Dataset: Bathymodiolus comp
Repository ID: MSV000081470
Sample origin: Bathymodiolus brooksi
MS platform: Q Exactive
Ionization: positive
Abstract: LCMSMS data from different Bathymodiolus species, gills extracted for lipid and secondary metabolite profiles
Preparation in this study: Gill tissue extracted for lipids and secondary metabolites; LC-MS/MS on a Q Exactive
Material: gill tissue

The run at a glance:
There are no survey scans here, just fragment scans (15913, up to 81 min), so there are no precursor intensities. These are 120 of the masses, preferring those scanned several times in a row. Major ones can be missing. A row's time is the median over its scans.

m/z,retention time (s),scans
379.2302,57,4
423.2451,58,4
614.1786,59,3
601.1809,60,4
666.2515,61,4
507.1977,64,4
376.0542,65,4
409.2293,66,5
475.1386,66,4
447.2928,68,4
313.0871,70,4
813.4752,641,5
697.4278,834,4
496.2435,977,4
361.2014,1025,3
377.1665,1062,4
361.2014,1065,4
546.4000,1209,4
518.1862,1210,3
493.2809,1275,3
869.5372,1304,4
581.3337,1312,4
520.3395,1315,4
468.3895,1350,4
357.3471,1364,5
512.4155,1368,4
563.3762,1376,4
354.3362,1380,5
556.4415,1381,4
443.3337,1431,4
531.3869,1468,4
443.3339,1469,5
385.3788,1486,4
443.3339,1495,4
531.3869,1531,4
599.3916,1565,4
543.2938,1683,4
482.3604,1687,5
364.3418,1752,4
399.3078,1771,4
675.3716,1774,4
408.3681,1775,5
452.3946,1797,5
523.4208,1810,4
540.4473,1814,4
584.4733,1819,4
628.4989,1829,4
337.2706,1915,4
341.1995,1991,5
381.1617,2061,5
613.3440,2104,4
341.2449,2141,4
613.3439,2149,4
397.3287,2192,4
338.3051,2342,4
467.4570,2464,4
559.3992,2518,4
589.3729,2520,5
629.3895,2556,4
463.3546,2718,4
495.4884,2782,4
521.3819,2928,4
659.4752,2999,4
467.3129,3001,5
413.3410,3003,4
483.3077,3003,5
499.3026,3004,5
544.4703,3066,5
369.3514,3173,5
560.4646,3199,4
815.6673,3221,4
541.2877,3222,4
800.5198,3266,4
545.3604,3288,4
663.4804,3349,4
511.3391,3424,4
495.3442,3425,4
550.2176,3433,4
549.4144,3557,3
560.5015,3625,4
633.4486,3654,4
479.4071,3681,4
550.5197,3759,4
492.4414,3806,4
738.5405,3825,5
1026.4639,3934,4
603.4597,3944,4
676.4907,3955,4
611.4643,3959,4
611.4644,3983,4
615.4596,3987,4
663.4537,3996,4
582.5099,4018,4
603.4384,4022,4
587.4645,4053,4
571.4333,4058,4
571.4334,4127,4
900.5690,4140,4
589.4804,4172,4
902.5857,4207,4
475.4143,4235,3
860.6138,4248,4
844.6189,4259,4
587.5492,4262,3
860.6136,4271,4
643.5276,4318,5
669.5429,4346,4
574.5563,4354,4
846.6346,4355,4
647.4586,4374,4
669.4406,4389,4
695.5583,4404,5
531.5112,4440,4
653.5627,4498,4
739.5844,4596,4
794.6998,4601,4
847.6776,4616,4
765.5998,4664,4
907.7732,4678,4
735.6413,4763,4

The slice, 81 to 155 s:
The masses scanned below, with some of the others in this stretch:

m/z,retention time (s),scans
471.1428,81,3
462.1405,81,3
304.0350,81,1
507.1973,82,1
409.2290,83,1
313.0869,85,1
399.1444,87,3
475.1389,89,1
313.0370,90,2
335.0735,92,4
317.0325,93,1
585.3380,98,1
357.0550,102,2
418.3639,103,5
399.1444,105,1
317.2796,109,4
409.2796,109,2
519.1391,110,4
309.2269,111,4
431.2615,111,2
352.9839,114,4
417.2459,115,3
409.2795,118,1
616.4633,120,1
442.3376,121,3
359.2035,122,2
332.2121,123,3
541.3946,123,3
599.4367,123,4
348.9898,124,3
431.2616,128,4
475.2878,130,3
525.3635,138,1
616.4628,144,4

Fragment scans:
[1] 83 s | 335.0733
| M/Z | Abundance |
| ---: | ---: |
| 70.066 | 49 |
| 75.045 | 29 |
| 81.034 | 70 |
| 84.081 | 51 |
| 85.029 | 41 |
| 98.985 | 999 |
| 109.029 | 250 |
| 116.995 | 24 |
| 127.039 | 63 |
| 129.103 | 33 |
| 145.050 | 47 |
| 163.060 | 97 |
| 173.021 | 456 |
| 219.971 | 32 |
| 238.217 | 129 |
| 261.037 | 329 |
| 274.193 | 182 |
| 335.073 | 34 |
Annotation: Ion C9H20O11P+, likely [M+H]+ of C9H19O11P; structure open. (p = 0.98). Class: Glycerophospholipids.
Peak formulas, by exact mass:
  m/z 81.034 C5H5O+
  m/z 85.029 C4H5O2+
  m/z 98.985 H4O4P+
  m/z 109.029 C6H5O2+
  m/z 127.039 C6H7O3+
  m/z 145.050 C6H9O4+
  m/z 163.060 C6H11O5+
  m/z 173.021 C3H10O6P+
  m/z 261.037 C6H14O9P+
  m/z 335.073 C9H20O11P+ (precursor)
Ranked candidates for C9H19O11P [M+H]+:
  Glycerylphosphoinositol, O=P(O)(OCC(O)CO)OC1C(O)C(O)C(O)C(O)C1O, p=0.39
  O=P(O)(OCC(O)CO)OC1OC(CO)C(O)C(O)C1O, p=0.04
  O=P(O)(OC(CO)CO)OC1C(O)C(O)C(O)C(O)C1O (in silico), p=0.03
  none of these, p=0.54

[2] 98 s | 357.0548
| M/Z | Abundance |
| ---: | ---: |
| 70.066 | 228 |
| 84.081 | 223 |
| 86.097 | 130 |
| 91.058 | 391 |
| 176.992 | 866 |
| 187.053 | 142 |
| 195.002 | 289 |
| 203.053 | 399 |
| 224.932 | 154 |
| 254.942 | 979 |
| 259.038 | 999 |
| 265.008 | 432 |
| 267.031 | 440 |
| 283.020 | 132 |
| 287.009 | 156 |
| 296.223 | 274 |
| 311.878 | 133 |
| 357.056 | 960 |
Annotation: Mass differences fit C6H10O5 to 195.002, C6H12O6 to 176.992. By mass alone: 86.097 C5H12N+, 84.081 C5H10N+, 70.066 C4H8N+. Commonly read as 84.081 (lysine or pipecolate immonium), 70.066 (proline immonium), though other structures fit.

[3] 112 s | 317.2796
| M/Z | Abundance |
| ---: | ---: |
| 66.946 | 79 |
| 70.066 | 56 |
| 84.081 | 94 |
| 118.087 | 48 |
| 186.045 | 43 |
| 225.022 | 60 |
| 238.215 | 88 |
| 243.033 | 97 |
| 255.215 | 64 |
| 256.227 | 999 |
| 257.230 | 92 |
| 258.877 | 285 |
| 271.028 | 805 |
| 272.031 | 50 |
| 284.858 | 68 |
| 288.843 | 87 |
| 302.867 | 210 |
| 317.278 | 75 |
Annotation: By mass alone: 84.081 C5H10N+, 70.066 C4H8N+.

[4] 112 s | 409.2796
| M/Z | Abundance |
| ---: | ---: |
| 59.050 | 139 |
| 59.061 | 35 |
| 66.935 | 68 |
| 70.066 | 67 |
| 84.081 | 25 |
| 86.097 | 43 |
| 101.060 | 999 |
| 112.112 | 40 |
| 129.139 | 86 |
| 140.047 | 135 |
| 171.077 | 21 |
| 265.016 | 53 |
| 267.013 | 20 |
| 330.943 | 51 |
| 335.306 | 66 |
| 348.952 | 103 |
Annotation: By mass alone: 129.139 C7H17N2+, 101.060 C5H9O2+, 70.066 C4H8N+.

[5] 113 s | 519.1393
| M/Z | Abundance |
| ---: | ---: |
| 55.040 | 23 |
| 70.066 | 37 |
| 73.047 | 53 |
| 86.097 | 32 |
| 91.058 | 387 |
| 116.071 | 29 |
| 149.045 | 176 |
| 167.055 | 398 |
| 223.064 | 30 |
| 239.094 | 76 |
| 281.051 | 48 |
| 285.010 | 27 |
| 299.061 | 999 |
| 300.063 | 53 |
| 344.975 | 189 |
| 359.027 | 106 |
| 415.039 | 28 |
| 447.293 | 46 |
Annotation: Reads as siloxane background ion. (p = 0.95)

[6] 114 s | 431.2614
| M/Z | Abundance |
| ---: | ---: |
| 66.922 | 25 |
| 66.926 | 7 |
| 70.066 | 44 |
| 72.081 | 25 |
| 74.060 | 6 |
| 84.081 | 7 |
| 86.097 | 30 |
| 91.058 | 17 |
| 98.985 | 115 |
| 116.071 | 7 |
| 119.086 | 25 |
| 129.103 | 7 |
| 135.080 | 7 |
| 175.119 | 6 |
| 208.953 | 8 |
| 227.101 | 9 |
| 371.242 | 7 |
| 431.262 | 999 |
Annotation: By mass alone: 129.103 C6H13N2O+, 119.086 C9H11+, 116.071 C5H10NO2+, 86.097 C5H12N+, 84.081 C5H10N+, 72.081 C4H10N+, 70.066 C4H8N+. Commonly read as 86.097 (leucine or isoleucine immonium), 70.066 (proline immonium), though other structures fit.

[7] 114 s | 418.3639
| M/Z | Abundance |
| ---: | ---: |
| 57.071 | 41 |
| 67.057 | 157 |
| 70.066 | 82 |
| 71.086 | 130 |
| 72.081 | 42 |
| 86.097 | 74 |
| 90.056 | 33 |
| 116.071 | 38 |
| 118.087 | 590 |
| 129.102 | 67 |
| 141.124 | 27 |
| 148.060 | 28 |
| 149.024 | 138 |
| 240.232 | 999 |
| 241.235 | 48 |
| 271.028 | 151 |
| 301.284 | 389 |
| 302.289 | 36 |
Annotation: By mass alone: 118.087 C5H12NO2+, 86.097 C5H12N+, 71.086 C5H11+.

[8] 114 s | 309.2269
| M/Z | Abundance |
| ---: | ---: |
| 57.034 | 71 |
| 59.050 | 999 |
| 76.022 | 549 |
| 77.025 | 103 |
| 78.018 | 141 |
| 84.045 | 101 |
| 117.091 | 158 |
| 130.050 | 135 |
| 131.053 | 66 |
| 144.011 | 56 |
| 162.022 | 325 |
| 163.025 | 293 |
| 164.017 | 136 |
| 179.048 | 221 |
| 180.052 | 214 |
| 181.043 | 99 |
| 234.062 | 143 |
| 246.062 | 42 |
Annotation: Ion C15H33O6+, likely [M+H]+ of C15H32O6; structure open. Much of the strong signal is not assigned to this ion.

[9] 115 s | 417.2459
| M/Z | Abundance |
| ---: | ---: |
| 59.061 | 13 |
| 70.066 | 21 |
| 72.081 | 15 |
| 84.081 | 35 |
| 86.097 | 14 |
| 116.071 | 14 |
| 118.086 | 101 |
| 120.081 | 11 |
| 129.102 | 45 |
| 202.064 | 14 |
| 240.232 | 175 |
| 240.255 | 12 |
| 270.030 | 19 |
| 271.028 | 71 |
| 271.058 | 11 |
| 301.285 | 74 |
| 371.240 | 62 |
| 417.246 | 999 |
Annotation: By mass alone: 118.086 C5H12NO2+, 116.071 C5H10NO2+, 86.097 C5H12N+, 84.081 C5H10N+, 72.081 C4H10N+, 70.066 C4H8N+. Commonly read as 84.081 (lysine or pipecolate immonium), though other structures fit.

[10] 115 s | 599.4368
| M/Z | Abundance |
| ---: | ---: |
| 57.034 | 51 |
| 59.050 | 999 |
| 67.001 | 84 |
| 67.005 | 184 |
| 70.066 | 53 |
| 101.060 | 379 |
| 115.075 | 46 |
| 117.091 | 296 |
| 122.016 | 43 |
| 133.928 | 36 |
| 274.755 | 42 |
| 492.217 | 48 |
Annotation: [M+H]+ of C30H62O11; a weak lead is CC(O)COC(C)COC(C)COC(C)COC(C)COCC(C)OCC(C)OCC(C)OCC(C)OCC(C)O or something close to it. (p = 0.52). Class: Organooxygen compounds.
Peak formulas, by exact mass:
  m/z 57.034 C3H5O+
  m/z 59.050 C3H7O+
  m/z 101.060 C5H9O2+
  m/z 115.075 C6H11O2+
  m/z 117.091 C6H13O2+

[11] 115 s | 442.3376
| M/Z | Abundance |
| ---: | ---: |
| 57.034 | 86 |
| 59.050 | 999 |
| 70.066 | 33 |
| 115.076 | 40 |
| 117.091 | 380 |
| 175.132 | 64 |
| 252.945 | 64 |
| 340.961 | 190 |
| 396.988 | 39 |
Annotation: Likely PPG (7), CC(O)COC(C)COC(C)COC(C)COC(C)COC(C)COC(C)CO (C21H44O8, [M+NH4]+). (p = 0.74). Class: Organooxygen compounds.
Peak formulas, by exact mass:
  m/z 57.034 C3H5O+
  m/z 59.050 C3H7O+
  m/z 115.076 C6H11O2+
  m/z 117.091 C6H13O2+
Ranked candidates for C21H44O8 [M+NH4]+:
  PPG (7), CC(O)COC(C)COC(C)COC(C)COC(C)COC(C)COC(C)CO, p=0.74
  none of these, p=0.26

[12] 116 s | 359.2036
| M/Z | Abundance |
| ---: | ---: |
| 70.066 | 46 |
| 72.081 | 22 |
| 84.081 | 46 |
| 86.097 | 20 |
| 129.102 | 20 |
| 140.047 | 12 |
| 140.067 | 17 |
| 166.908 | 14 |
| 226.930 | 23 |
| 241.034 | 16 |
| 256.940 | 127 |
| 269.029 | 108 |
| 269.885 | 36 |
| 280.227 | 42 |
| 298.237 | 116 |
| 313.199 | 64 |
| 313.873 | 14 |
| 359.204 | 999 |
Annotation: Mass differences fit CH2O2 to 313.199. By mass alone: 129.102 C6H13N2O+, 86.097 C5H12N+, 84.081 C5H10N+, 72.081 C4H10N+, 70.066 C4H8N+. Commonly read as 86.097 (leucine or isoleucine immonium), 84.081 (lysine or pipecolate immonium), 70.066 (proline immonium), though other structures fit.

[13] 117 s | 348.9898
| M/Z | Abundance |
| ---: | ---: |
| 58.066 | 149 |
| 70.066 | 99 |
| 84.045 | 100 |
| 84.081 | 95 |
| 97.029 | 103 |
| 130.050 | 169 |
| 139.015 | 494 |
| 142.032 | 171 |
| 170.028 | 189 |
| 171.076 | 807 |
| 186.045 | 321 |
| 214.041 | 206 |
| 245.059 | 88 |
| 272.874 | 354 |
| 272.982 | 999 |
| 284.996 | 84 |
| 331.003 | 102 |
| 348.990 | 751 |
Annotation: [M+Na]+ of C9H18Cl3O4P; a weak lead is Tris(1-chloro-2-propyl)phosphate, CC(CCl)OP(=O)(OC(C)CCl)OC(C)CCl or something close to it.

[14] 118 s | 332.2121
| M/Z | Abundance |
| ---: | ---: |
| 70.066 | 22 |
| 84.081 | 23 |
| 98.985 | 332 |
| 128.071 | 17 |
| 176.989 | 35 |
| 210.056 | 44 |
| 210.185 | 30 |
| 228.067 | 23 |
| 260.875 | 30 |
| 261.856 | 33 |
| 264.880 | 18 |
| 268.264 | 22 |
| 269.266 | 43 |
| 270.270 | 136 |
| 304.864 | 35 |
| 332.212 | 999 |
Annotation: By mass alone: 128.071 C6H10NO2+, 84.081 C5H10N+, 70.066 C4H8N+.

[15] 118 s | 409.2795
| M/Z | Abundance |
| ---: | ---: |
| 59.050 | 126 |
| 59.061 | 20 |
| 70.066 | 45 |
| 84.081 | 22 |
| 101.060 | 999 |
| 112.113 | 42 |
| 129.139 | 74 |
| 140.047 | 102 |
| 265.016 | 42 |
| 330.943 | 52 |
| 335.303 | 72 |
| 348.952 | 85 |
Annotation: Ion formula probably C20H41O8+. This spectrum alone may not be enough to confirm it. (p = 0.68).
Peak formulas, by exact mass:
  m/z 59.050 C3H7O+
  m/z 101.060 C5H9O2+
  m/z 140.047 C7H8O3+•

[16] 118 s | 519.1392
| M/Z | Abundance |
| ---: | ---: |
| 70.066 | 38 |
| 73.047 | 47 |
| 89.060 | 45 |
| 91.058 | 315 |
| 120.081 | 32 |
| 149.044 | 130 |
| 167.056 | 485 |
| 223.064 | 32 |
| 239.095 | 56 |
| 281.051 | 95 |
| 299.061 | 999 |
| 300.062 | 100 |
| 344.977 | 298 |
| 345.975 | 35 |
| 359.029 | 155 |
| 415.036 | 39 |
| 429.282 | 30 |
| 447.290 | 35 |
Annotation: Reads as siloxane background ion. (p = 0.95)

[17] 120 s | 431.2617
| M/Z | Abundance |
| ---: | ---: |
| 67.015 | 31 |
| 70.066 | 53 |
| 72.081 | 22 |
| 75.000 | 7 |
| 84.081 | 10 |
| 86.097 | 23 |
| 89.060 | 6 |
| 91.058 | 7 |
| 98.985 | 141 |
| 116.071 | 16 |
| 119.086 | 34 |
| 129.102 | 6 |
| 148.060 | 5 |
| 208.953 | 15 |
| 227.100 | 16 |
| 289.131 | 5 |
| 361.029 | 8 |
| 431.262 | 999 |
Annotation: By mass alone: 119.086 C9H11+, 116.071 C5H10NO2+, 86.097 C5H12N+, 84.081 C5H10N+, 72.081 C4H10N+. Commonly read as 86.097 (leucine or isoleucine immonium), though other structures fit.

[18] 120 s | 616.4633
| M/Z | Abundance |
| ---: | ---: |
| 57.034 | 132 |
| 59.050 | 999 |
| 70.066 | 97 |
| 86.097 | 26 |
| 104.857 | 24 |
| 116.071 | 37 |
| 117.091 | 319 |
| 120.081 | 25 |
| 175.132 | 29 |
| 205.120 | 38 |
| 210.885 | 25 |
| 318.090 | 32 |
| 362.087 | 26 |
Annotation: [M+NH4]+ of C30H62O11; best candidate, uncertain: PPG (10), CC(O)COC(C)COC(C)COC(C)COC(C)COC(C)COC(C)COC(C)COC(C)COC(C)CO. (p = 0.57). Class: Organooxygen compounds.
Peak formulas, by exact mass:
  m/z 57.034 C3H5O+
  m/z 59.050 C3H7O+
  m/z 117.091 C6H13O2+
Ranked candidates for C30H62O11 [M+NH4]+:
  PPG (10), CC(O)COC(C)COC(C)COC(C)COC(C)COC(C)COC(C)COC(C)COC(C)COC(C)CO, p=0.57
  CC(O)COC(C)COC(C)COC(C)COC(C)COCC(C)OCC(C)OCC(C)OCC(C)OCC(C)O, p=0.06
  none of these, p=0.37

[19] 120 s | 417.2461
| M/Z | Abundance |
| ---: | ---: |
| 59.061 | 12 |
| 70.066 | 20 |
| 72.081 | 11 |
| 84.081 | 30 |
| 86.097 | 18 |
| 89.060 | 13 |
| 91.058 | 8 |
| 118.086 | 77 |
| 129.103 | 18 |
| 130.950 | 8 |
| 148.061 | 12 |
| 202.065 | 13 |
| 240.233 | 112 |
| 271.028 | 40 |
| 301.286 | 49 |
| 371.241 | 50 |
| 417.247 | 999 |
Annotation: Mass differences fit CH2O2 to 371.241. By mass alone: 148.061 C5H10NO4+, 129.103 C6H13N2O+, 118.086 C5H12NO2+, 89.060 C4H9O2+, 86.097 C5H12N+, 84.081 C5H10N+, 72.081 C4H10N+, 70.066 C4H8N+, 59.061 C2H7N2+. Commonly read as 86.097 (leucine or isoleucine immonium), 84.081 (lysine or pipecolate immonium), 70.066 (proline immonium), though other structures fit. Formula candidates: C17H33N6O6+ 0.20.

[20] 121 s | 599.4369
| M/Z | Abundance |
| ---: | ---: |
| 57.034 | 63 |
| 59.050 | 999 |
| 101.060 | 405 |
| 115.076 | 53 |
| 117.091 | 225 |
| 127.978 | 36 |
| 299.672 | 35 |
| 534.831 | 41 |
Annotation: [M+H]+ of C30H62O11; a weak lead is CC(O)COC(C)COC(C)COC(C)COC(C)COCC(C)OCC(C)OCC(C)OCC(C)OCC(C)O or something close to it. (p = 0.52). Class: Organooxygen compounds.
Peak formulas, by exact mass:
  m/z 57.034 C3H5O+
  m/z 59.050 C3H7O+
  m/z 101.060 C5H9O2+
  m/z 115.076 C6H11O2+
  m/z 117.091 C6H13O2+

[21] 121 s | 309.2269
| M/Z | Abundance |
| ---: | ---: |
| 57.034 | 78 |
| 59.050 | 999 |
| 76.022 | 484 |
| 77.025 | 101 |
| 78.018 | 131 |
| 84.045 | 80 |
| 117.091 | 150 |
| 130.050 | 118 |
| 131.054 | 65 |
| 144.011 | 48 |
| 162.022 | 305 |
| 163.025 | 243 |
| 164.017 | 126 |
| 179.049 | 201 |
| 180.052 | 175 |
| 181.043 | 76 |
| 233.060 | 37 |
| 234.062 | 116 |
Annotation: Ion C15H33O6+, likely [M+H]+ of C15H32O6; structure open. Much of the strong signal is not assigned to this ion.

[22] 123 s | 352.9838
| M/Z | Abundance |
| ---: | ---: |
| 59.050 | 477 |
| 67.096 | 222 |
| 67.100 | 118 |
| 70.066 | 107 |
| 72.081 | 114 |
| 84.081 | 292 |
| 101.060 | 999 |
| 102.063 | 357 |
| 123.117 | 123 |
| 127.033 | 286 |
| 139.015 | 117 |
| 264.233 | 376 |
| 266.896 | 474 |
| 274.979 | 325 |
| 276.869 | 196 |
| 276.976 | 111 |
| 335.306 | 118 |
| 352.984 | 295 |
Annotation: By mass alone: 101.060 C5H9O2+, 84.081 C5H10N+, 72.081 C4H10N+, 70.066 C4H8N+. Commonly read as 84.081 (lysine or pipecolate immonium), though other structures fit.

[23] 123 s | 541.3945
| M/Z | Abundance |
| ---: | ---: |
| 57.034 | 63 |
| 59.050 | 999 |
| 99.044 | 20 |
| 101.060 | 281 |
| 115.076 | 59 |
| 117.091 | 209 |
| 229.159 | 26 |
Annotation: Likely PPG (9), CC(O)COC(C)COC(C)COC(C)COC(C)COC(C)COC(C)COC(C)COC(C)CO (C27H56O10, [M+H]+). (p = 0.71). Class: Organooxygen compounds.
Peak formulas, by exact mass:
  m/z 57.034 C3H5O+
  m/z 59.050 C3H7O+
  m/z 101.060 C5H9O2+
  m/z 115.076 C6H11O2+
  m/z 117.091 C6H13O2+
Ranked candidates for C27H56O10 [M+H]+:
  PPG (9), CC(O)COC(C)COC(C)COC(C)COC(C)COC(C)COC(C)COC(C)COC(C)CO, p=0.71
  none of these, p=0.29

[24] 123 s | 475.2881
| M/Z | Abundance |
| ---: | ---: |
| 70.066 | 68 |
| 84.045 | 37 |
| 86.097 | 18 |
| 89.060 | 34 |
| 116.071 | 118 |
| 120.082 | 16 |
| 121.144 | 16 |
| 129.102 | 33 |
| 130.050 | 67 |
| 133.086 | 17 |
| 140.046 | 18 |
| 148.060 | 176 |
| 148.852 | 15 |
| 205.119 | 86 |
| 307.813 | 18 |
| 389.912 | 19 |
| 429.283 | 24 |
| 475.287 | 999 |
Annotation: By mass alone: 133.086 C6H13O3+, 129.102 C6H13N2O+, 116.071 C5H10NO2+, 89.060 C4H9O2+, 86.097 C5H12N+, 84.045 C4H6NO+, 70.066 C4H8N+. Commonly read as 89.060 (polyethylene glycol unit), 84.045 (glutamate or glutamine fragment), 70.066 (proline immonium), though other structures fit. Formula candidates: C20H39N6O7+ 0.14.

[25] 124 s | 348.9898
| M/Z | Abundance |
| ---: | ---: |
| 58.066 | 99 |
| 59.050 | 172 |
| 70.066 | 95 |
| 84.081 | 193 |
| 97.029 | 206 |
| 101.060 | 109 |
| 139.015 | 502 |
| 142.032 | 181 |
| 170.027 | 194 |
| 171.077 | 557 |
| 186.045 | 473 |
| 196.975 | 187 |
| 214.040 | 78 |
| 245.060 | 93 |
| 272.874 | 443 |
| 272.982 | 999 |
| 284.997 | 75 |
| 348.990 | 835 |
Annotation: By mass alone: 101.060 C5H9O2+, 97.029 C5H5O2+, 84.081 C5H10N+, 70.066 C4H8N+. Commonly read as 84.081 (lysine or pipecolate immonium), though other structures fit.

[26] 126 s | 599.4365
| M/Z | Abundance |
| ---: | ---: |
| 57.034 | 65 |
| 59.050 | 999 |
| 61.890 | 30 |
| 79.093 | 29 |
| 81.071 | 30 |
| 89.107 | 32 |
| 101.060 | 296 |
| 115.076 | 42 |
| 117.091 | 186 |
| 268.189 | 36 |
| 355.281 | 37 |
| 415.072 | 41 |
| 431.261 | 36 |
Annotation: [M+H]+ of C30H62O11; a weak lead is CC(O)COC(C)COC(C)COC(C)COC(C)COCC(C)OCC(C)OCC(C)OCC(C)OCC(C)O or something close to it. (p = 0.52). Class: Organooxygen compounds.
Peak formulas, by exact mass:
  m/z 57.034 C3H5O+
  m/z 59.050 C3H7O+
  m/z 101.060 C5H9O2+
  m/z 115.076 C6H11O2+
  m/z 117.091 C6H13O2+

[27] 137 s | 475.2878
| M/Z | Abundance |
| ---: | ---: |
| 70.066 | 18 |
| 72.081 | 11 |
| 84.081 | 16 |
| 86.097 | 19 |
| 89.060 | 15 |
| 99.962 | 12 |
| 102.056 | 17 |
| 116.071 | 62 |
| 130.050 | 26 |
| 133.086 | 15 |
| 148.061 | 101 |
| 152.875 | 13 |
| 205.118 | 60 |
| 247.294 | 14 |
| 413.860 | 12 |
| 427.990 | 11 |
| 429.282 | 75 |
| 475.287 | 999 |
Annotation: By mass alone: 148.061 C5H10NO4+, 130.050 C5H8NO3+, 116.071 C5H10NO2+, 102.056 C4H8NO2+, 89.060 C4H9O2+, 86.097 C5H12N+, 84.081 C5H10N+, 72.081 C4H10N+. Commonly read as 86.097 (leucine or isoleucine immonium), 84.081 (lysine or pipecolate immonium), though other structures fit.

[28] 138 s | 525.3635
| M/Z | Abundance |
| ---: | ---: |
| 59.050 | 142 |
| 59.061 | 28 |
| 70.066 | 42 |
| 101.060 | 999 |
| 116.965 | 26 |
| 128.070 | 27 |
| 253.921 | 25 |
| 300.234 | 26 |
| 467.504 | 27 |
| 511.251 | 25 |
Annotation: Ion formula probably C26H53O10+. (p = 0.90).
Peak formulas, by exact mass:
  m/z 59.050 C3H7O+
  m/z 101.060 C5H9O2+

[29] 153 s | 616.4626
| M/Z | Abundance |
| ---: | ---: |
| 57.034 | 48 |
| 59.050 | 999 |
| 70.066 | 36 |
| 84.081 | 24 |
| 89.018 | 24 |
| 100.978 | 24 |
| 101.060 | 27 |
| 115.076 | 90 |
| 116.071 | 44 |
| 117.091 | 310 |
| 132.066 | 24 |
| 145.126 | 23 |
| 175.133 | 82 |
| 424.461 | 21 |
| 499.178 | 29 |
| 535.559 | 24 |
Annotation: [M+NH4]+ of C30H62O11; best candidate, uncertain: PPG (10), CC(O)COC(C)COC(C)COC(C)COC(C)COC(C)COC(C)COC(C)COC(C)COC(C)CO. (p = 0.57). Class: Organooxygen compounds.
Peak formulas, by exact mass:
  m/z 57.034 C3H5O+
  m/z 59.050 C3H7O+
  m/z 115.076 C6H11O2+
  m/z 117.091 C6H13O2+
  m/z 175.133 C9H19O3+
Ranked candidates for C30H62O11 [M+NH4]+:
  PPG (10), CC(O)COC(C)COC(C)COC(C)COC(C)COC(C)COC(C)COC(C)COC(C)COC(C)CO, p=0.57
  CC(O)COC(C)COC(C)COC(C)COC(C)COCC(C)OCC(C)OCC(C)OCC(C)OCC(C)O, p=0.06
  none of these, p=0.37

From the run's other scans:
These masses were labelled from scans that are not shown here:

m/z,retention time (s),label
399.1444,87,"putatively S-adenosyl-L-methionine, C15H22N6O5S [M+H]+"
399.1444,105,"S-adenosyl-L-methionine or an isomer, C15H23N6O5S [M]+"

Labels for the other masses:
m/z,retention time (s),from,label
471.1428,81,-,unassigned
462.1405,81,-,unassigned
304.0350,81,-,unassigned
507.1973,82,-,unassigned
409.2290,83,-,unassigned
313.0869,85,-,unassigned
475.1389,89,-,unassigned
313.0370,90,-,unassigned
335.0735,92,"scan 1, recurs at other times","probably C9H19O11P [M+H]+ (perhaps background, or a peak's tail)"
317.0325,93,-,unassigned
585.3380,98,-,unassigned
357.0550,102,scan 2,unassigned
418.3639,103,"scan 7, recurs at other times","unassigned (perhaps background, or a peak's tail)"
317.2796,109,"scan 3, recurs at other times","unassigned (perhaps background, or a peak's tail)"
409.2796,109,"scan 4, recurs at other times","unassigned (perhaps background, or a peak's tail)"
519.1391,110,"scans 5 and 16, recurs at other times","probably a siloxane background ion (perhaps background, or a peak's tail)"
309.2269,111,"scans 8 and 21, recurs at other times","probably C15H32O6 [M+H]+ (the spectrum may be mixed) (perhaps background, or a peak's tail)"
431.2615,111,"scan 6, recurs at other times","unassigned (perhaps background, or a peak's tail)"
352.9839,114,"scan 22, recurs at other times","unassigned (perhaps background, or a peak's tail)"
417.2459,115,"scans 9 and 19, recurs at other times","unassigned (perhaps background, or a peak's tail)"
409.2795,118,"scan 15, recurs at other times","tentatively C20H41O8+ (perhaps background, or a peak's tail)"
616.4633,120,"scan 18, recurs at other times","tentatively PPG (10), C30H62O11 [M+NH4]+, usually a lab contaminant (perhaps background, or a peak's tail)"
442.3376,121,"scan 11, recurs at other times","likely PPG (7), C21H44O8 [M+NH4]+, usually a lab contaminant (perhaps background, or a peak's tail)"
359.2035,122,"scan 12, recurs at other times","unassigned (perhaps background, or a peak's tail)"
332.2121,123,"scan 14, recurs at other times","unassigned (perhaps background, or a peak's tail)"
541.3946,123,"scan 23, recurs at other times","likely PPG (9), C27H56O10 [M+H]+, usually a lab contaminant (perhaps background, or a peak's tail)"
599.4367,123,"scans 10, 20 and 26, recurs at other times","tentatively CC(O)COC(C)COC(C)COC(C)COC(C)COCC(C)OCC(C)OCC(C)OCC(C)OCC(C)O or an isomer, C30H62O11 [M+H]+, usually a lab contaminant (perhaps background, or a peak's tail)"
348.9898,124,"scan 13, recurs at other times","tentatively Tris(1-chloro-2-propyl)phosphate or an isomer, C9H18Cl3O4P [M+Na]+, usually a lab contaminant (perhaps background, or a peak's tail)"
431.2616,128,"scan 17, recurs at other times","unassigned (perhaps background, or a peak's tail)"
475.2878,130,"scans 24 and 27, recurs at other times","unassigned (perhaps background, or a peak's tail)"
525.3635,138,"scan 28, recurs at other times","tentatively C26H53O10+ (perhaps background, or a peak's tail)"
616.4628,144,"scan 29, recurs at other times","tentatively PPG (10), C30H62O11 [M+NH4]+, usually a lab contaminant (perhaps background, or a peak's tail)"